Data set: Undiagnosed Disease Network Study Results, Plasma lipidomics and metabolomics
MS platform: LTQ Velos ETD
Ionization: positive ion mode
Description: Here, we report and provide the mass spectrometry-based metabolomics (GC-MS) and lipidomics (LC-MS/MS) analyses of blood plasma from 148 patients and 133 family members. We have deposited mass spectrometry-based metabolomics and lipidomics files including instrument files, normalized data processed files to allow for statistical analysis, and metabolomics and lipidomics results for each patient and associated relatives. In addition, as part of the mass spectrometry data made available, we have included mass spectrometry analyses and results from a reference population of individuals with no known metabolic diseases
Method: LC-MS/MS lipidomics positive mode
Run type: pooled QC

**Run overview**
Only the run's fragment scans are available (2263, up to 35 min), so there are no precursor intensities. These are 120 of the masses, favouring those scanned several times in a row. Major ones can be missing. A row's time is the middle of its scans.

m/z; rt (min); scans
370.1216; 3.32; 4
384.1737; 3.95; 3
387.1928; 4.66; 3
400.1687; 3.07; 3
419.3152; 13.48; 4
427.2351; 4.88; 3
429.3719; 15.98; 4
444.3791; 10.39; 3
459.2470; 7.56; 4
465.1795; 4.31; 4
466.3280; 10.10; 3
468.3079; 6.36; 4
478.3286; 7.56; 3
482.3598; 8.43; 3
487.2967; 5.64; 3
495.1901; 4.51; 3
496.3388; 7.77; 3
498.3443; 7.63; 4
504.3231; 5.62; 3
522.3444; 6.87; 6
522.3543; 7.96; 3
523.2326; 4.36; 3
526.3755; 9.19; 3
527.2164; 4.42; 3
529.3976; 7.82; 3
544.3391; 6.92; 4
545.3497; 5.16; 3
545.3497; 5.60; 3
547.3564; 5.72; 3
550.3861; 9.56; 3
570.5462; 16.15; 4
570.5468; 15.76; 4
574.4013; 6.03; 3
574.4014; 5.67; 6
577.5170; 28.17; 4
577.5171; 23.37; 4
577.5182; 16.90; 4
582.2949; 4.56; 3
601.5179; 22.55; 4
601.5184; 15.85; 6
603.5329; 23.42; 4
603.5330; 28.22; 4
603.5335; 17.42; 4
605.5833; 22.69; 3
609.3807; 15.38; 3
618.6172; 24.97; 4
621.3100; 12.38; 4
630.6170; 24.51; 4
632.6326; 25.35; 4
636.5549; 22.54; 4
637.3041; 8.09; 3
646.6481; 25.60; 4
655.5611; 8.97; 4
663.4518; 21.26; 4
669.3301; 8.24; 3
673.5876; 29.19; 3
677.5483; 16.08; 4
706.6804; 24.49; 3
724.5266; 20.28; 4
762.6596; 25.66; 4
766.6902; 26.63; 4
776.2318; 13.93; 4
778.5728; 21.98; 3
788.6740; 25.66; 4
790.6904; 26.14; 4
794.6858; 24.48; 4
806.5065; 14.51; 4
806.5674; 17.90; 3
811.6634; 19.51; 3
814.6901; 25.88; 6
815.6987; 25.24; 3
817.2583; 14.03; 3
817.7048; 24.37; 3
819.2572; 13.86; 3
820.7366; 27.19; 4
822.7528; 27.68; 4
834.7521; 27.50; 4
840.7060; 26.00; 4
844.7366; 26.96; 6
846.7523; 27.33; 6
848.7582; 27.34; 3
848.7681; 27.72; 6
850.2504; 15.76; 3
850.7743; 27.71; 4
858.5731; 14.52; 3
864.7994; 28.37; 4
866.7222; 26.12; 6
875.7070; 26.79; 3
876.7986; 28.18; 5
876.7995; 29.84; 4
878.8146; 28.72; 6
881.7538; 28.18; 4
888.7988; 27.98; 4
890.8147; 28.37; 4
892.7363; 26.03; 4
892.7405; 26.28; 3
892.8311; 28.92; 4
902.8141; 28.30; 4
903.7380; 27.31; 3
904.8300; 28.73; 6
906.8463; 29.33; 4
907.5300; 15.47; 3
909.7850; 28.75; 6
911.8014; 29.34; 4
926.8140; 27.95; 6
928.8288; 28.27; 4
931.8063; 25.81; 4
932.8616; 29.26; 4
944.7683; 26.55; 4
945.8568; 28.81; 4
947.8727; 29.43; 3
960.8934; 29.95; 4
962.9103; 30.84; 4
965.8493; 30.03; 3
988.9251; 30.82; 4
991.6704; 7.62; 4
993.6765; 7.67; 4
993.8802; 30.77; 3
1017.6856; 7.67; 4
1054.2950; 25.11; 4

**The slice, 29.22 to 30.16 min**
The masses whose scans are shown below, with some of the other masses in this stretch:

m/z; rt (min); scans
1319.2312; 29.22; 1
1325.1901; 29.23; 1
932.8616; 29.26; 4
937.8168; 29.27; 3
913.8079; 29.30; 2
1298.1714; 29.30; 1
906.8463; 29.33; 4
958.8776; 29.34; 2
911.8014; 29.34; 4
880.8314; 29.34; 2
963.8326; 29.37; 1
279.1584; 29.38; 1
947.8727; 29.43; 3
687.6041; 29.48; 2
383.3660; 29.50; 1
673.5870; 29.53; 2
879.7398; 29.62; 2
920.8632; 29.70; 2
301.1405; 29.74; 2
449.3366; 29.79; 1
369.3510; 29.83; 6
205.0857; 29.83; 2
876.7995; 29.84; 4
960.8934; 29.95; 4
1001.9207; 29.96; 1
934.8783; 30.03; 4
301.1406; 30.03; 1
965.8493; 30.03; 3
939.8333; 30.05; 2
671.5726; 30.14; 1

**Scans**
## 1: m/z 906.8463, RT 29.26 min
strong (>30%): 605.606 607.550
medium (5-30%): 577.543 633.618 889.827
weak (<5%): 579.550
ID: Ion formula C57H112NO6+; adduct and structure open. This scan alone may not settle the call.

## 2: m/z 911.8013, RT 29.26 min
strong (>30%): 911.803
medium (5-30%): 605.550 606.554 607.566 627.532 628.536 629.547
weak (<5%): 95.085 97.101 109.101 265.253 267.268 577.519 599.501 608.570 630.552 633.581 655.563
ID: Ion C57H108NaO6+, likely [M+Na]+ of C57H108O6; structure open. Confidence 0.87. Likely class: Glycerolipids.
Peak assignments:
  95.085 C7H11+
  97.101 C7H13+
  109.101 C8H13+
  265.253 C18H33O+
  267.268 C18H35O+
  577.519 C37H69O4+
  599.501 C37H68NaO4+
  607.566 C39H75O4+
  627.532 C39H72NaO4+
  655.563 C41H76NaO4+
  911.803 C57H108NaO6+ (precursor)

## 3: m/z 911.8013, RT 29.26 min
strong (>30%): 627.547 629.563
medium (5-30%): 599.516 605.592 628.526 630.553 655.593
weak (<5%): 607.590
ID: Ion formula C57H108NaO6+; adduct and structure open. This scan alone may not settle the call.

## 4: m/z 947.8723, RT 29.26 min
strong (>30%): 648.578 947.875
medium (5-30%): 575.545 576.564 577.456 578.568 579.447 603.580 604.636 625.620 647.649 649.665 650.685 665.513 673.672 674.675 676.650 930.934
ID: Best ion formula, uncertain: C59H115N2O6+. This scan alone may not settle the call.

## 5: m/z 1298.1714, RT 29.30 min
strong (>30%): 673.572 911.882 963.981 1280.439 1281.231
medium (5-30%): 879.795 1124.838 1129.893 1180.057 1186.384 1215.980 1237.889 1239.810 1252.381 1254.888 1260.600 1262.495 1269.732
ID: Best ion formula, uncertain: C90H153O4+. This ion alone may not settle the call.

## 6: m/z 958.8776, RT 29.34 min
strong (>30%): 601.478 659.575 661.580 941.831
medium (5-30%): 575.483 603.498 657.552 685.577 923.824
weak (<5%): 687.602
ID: Ion formula C61H116NO6+; adduct and structure open. This scan alone may not settle the call. Much of the strong signal is not assigned to this ion.

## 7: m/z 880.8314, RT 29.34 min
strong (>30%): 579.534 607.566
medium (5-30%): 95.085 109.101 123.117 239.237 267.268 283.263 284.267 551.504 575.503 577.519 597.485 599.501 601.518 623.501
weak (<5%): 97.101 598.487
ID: [M+NH4]+ of TG 52:0, C55H106O6 (rule-based lipid annotation). Only the total of carbons and double bonds is known.
Peak assignments:
  95.085 C7H11+
  97.101 C7H13+
  109.101 C8H13+
  123.117 C9H15+
  239.237 C16H31O+
  267.268 C18H35O+
  283.263 C18H35O2+
  551.504 C35H67O4+
  579.534 C37H71O4+
  607.566 C39H75O4+

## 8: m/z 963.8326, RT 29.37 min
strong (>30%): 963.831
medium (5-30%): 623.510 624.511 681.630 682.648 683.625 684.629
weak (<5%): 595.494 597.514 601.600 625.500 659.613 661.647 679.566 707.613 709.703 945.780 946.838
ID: Ion formula C61H112NaO6+; adduct and structure open. This scan alone may not settle the call.

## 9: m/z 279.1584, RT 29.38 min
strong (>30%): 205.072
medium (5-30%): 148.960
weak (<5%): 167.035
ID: Ion formula C16H23O4+; adduct and structure open. This scan alone may not settle the call. Much of the strong signal is not assigned to this ion.

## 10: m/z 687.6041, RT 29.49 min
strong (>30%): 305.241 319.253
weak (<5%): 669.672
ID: Best ion formula, uncertain: C46H80NaO2+. This scan alone may not settle the call. Much of the strong signal is not assigned to this ion.

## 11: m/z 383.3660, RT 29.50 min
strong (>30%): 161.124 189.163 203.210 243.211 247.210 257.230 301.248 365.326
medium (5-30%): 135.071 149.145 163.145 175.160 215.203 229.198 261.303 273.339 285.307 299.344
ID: Ion formula C28H47+; adduct and structure open. This scan alone may not settle the call. Much of the strong signal is not assigned to this ion.

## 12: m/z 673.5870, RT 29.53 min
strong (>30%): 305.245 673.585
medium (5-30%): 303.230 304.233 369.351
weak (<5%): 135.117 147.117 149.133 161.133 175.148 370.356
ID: Tentatively the lipid CE 18:1 (C45H78O2, [M+Na]+). Confidence 0.52.
Peak assignments:
  135.117 C10H15+
  147.117 C11H15+
  161.133 C12H17+
  303.230 C18H32NaO2+
  305.245 C18H34NaO2+
  369.351 C27H45+
  673.585 C45H78NaO2+ (precursor)

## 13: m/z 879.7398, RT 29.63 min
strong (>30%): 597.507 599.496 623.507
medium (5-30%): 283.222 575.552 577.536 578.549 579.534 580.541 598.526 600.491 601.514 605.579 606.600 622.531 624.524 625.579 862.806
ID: Ion formula C55H100NaO6+; adduct and structure open. This scan alone may not settle the call.

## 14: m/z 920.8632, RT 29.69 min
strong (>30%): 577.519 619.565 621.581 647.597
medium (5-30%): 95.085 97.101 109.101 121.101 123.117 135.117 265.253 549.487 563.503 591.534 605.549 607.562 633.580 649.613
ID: [M+NH4]+ of TG 55:1, C58H110O6 (rule-based lipid annotation). Only the total of carbons and double bonds is known.
Peak assignments:
  95.085 C7H11+
  97.101 C7H13+
  109.101 C8H13+
  121.101 C9H13+
  123.117 C9H15+
  135.117 C10H15+
  265.253 C18H33O+
  549.487 C35H65O4+
  563.503 C36H67O4+
  577.519 C37H69O4+
  591.534 C38H71O4+
  605.549 C39H73O4+
  619.565 C40H75O4+
  621.581 C40H77O4+
  633.580 C41H77O4+
  647.597 C42H79O4+
  649.613 C42H81O4+

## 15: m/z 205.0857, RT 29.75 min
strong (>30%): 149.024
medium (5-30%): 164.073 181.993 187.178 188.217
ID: Ion C12H13O3+, likely [M+H]+ of C12H12O3; structure open. Confidence 0.70.
Peak assignments:
  149.024 C8H5O3+ loss of C4H8

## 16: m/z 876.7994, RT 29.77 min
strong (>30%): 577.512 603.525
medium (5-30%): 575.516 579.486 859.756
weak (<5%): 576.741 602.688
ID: Ion formula C55H106NO6+; adduct and structure open.

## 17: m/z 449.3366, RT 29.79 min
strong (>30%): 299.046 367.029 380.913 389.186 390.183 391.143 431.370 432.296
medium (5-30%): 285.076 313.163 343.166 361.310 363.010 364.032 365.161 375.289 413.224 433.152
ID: Best ion formula, uncertain: C26H45N2O4+. This scan alone may not settle the call. Much of the strong signal is not assigned to this ion.

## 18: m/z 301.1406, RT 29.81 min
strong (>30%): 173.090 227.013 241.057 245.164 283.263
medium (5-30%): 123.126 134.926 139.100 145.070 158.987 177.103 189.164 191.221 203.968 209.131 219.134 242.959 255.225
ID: Best ion formula, uncertain: C16H22NaO4+. This scan alone may not settle the call. Much of the strong signal is not assigned to this ion.

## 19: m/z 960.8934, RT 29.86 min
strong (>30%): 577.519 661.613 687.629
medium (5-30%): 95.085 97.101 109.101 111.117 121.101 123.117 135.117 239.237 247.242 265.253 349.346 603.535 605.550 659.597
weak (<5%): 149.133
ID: Level 3: TG 58:2 | C61H114O6 | [M+NH4]+. Only the total of carbons and double bonds is known.
Peak assignments:
  95.085 C7H11+
  97.101 C7H13+
  109.101 C8H13+
  111.117 C8H15+
  121.101 C9H13+
  123.117 C9H15+
  135.117 C10H15+
  149.133 C11H17+
  239.237 C16H31O+
  247.242 C18H31+
  265.253 C18H33O+
  349.346 C24H45O+
  577.519 C37H69O4+
  603.535 C39H71O4+
  605.550 C39H73O4+
  659.597 C43H79O4+
  661.613 C43H81O4+
  687.629 C45H83O4+

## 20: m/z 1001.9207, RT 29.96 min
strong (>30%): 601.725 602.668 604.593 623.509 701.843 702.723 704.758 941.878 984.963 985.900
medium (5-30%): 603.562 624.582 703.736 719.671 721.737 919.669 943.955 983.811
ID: Best ion formula, uncertain: C63H121N2O6+. This ion alone may not settle the call.

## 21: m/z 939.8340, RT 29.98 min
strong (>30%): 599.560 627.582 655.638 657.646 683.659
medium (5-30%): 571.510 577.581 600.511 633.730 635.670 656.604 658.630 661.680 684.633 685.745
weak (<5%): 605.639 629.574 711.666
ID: Ion formula C61H111O6+; adduct and structure open. This scan alone may not settle the call.

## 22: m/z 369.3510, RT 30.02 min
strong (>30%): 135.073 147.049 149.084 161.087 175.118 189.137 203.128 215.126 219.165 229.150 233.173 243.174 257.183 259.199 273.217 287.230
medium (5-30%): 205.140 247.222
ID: Ion formula C27H45+; adduct and structure open. This scan alone may not settle the call. Much of the strong signal is not assigned to this ion.

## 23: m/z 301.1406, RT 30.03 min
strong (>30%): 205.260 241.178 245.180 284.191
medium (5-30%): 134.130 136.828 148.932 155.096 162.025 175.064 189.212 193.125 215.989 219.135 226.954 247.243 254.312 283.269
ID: Best ion formula, uncertain: C16H22NaO4+. This scan alone may not settle the call. Much of the strong signal is not assigned to this ion.

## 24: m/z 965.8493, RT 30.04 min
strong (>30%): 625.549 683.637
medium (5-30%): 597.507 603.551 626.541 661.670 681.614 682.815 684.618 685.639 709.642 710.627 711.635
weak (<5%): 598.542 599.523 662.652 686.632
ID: Ion formula C61H114NaO6+; adduct and structure open. This scan alone may not settle the call.

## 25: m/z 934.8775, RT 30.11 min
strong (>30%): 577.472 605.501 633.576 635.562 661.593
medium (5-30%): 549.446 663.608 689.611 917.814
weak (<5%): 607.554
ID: Ion formula C59H116NO6+; adduct and structure open. This scan alone may not settle the call. Much of the strong signal is not assigned to this ion.

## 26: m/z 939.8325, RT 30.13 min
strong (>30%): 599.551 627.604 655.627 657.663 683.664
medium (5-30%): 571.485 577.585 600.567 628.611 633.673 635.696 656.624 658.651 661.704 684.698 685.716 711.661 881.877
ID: Best ion formula, uncertain: C61H111O6+. This scan alone may not settle the call.

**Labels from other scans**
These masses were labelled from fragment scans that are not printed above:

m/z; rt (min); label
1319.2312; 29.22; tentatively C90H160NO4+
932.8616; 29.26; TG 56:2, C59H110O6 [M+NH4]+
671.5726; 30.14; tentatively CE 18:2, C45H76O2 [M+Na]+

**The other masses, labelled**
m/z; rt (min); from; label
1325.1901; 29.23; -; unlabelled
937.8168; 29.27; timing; probably [M+Na]+ of the molecule that gives 932.8616 (TG 56:2)
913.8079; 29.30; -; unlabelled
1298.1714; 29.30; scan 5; tentatively C90H153O4+
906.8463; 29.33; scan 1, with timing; probably [M+NH4]+ of the molecule that gives 911.8014 (C57H108O6)
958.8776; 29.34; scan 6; probably C61H116NO6+ (the spectrum may be mixed)
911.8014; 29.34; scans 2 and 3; probably C57H108O6 [M+Na]+
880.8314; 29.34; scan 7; TG 52:0, C55H106O6 [M+NH4]+
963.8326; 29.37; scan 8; probably C61H112NaO6+
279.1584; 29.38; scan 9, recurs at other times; probably C16H23O4+ (the spectrum may be mixed) (perhaps background, or a peak's tail)
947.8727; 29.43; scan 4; tentatively C59H115N2O6+
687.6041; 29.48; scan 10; tentatively C46H80NaO2+ (the spectrum may be mixed)
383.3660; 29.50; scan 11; probably C28H47+ (the spectrum may be mixed)
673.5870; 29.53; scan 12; tentatively CE 18:1, C45H78O2 [M+Na]+
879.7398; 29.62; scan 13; probably C55H100NaO6+
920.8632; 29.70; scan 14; TG 55:1, C58H110O6 [M+NH4]+
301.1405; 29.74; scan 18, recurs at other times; tentatively C16H22NaO4+ (the spectrum may be mixed) (perhaps background, or a peak's tail)
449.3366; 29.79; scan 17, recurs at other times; tentatively C26H45N2O4+ (the spectrum may be mixed) (perhaps background, or a peak's tail)
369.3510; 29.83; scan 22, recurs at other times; probably C27H45+ (the spectrum may be mixed) (perhaps background, or a peak's tail)
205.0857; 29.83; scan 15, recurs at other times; probably C12H12O3 [M+H]+ (perhaps background, or a peak's tail)
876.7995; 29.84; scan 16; probably C55H106NO6+
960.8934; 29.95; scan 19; TG 58:2, C61H114O6 [M+NH4]+
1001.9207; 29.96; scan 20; tentatively C63H121N2O6+
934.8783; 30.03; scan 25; probably C59H116NO6+ (the spectrum may be mixed)
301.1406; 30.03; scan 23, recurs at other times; tentatively C16H22NaO4+ (the spectrum may be mixed) (perhaps background, or a peak's tail)
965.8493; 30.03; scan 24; probably C61H114NaO6+
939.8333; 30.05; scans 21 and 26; probably C61H111O6+

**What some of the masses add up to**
- At 29.26 min, 2 masses probably come from one molecule, TG 56:2 (C59H110O6): 932.8616 [M+NH4]+ and 937.8168 [M+Na]+.
- At 29.34 min, 2 masses probably come from one molecule, C57H108O6: 911.8014 [M+Na]+ and 906.8463 [M+NH4]+.